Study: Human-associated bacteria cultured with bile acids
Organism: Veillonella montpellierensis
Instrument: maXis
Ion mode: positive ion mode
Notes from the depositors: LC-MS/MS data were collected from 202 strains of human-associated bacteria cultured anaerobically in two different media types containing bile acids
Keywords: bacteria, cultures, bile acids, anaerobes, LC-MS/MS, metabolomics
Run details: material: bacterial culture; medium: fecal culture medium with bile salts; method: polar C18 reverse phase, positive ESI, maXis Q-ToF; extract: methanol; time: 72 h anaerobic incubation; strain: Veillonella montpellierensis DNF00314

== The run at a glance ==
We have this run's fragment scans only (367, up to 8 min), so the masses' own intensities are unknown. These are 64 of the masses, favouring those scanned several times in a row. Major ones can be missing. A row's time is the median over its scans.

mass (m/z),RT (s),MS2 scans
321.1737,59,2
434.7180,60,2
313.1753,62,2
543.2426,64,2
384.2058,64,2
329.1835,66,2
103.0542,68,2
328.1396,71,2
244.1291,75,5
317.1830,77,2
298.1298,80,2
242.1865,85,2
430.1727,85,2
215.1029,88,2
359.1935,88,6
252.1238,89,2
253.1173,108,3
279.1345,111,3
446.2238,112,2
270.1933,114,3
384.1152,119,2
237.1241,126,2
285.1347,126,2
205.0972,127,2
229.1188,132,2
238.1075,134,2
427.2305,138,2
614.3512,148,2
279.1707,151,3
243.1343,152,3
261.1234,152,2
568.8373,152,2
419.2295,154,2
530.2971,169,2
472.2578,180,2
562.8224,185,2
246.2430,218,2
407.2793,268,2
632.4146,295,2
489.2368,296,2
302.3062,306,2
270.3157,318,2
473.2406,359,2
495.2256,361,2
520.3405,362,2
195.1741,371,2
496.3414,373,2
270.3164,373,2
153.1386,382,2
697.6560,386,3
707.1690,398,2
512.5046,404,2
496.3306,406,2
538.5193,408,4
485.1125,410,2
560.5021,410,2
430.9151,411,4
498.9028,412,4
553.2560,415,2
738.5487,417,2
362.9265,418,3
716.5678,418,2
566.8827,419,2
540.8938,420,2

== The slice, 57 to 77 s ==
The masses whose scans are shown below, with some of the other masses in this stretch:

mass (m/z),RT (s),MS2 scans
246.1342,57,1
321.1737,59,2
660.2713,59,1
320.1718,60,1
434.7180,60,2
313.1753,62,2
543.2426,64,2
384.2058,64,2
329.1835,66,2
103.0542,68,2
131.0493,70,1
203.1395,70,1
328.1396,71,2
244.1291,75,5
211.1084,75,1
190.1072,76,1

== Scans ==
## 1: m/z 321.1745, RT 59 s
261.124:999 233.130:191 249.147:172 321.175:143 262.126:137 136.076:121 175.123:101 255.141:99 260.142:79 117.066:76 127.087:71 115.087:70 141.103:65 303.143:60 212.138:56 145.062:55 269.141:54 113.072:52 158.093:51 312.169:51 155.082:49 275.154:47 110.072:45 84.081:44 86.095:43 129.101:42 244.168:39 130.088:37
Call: Ion formula probably C15H22N5O3+. The selected precursor is its M+1 isotope peak. (p = 0.66)

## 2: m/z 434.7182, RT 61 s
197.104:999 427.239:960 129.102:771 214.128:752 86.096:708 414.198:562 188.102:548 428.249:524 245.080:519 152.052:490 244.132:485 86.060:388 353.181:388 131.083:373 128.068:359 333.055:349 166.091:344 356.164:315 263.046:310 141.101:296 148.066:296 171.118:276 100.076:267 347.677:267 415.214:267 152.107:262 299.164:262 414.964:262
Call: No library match. No confident formula. By mass alone: 152.107 C9H14NO+, 100.076 C5H10NO+, 86.096 C5H12N+, 86.060 C4H8NO+.

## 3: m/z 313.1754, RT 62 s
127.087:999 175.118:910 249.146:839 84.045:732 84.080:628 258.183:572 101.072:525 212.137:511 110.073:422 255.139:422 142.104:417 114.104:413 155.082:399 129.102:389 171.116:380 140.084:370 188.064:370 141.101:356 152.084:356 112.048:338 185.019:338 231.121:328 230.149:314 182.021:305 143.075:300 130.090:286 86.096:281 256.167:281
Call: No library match. No confident formula. By mass alone: 171.116 C13H15+, 127.087 C6H11N2O+, 101.072 C4H9N2O+, 86.096 C5H12N+, 84.080 C5H10N+, 84.045 C4H6NO+.

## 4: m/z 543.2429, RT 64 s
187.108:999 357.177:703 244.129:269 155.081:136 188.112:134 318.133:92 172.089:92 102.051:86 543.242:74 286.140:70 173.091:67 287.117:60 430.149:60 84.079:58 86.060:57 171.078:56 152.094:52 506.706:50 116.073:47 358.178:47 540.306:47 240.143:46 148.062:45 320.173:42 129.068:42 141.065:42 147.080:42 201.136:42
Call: Likely formula C22H34N6O10 ([M+H]+, ion C22H35N6O10+). (p = 0.87).
Assigned peaks: 543.242 C22H35N6O10+ precursor | 318.133 C17H20NO5+ | 287.117 C19H15N2O+ | 286.140 C12H20N3O5+ | 244.129 C10H18N3O4+ | 187.108 C8H15N2O3+ | 173.091 C7H13N2O3+ | 155.081 C7H11N2O2+ | 148.062 C6H6N5+ | 147.080 C10H11O+ | 141.065 C6H9N2O2+ | 86.060 C4H8NO+

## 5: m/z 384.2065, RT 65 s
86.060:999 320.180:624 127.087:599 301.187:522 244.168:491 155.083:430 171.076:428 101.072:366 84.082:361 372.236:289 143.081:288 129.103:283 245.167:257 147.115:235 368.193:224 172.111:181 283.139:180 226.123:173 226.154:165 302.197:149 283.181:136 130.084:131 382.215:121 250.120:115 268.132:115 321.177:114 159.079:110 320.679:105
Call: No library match. No confident formula. By mass alone: 172.111 C12H14N+, 171.076 C7H11N2O3+, 143.081 C6H11N2O2+, 101.072 C4H9N2O+, 86.060 C4H8NO+.

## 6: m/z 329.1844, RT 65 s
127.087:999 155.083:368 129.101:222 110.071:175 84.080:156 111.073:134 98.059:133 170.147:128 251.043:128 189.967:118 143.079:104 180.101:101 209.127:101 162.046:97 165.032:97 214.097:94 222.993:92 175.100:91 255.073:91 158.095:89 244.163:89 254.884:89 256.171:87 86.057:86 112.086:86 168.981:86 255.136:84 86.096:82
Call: Likely formula C14H24N4O5 ([M+H]+, ion C14H25N4O5+). This scan alone may not settle the call. (p = 0.84).
Assigned peaks: 214.097 C12H12N3O+ | 209.127 C11H17N2O2+ loss of C3H8N2O3 | 180.101 C10H14NO2+ loss of C4H11N3O3 | 127.087 C6H11N2O+ | 110.071 C5H8N3+ | 98.059 C5H8NO+ | 86.096 C5H12N+ | 84.080 C5H10N+
Possible structures for C14H24N4O5 [M+H]+ (probability): CC(C)C(NC(=O)C1CCCN1C(=O)CN)C(=O)NCC(=O)O (in silico) 14% | not listed 86%

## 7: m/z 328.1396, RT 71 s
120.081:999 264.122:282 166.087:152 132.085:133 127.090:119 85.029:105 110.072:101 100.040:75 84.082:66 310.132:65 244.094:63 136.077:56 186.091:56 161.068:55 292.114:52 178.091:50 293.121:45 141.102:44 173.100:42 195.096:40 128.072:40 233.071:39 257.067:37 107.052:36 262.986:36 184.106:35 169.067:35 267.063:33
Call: Likely formula C15H21NO7 ([M+H]+, ion C15H22NO7+). (p = 0.72).
Assigned peaks: 264.122 C14H18NO4+ loss of CH2O2 + H2O | 186.091 C12H12NO+ | 166.087 C9H12NO2+ loss of C6H10O5 | 136.077 C8H10NO+ loss of C7H12O6 | 120.081 C8H10N+ | 100.040 C4H6NO2+ | 85.029 C4H5O2+

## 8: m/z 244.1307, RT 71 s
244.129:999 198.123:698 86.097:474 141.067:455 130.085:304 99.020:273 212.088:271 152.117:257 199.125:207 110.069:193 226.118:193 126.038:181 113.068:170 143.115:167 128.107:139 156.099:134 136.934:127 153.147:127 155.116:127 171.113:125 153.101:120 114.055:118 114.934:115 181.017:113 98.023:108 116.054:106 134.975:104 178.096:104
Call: Ion formula C10H18N3O4+; adduct and structure open. This scan alone may not settle the call.

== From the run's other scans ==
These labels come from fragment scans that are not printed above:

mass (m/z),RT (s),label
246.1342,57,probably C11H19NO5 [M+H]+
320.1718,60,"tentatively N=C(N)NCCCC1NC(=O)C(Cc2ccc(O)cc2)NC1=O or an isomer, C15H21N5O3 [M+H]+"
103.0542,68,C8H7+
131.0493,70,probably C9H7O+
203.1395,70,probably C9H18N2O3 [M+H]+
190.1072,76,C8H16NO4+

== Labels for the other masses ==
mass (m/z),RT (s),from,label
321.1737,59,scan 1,perhaps an isotope peak of C15H22N5O3+
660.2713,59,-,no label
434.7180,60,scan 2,no label
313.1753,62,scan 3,no label
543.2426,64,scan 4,probably C22H34N6O10 [M+H]+
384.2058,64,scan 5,no label
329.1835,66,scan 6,probably C14H24N4O5 [M+H]+
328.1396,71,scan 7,probably C15H21NO7 [M+H]+
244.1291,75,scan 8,probably C10H18N3O4+
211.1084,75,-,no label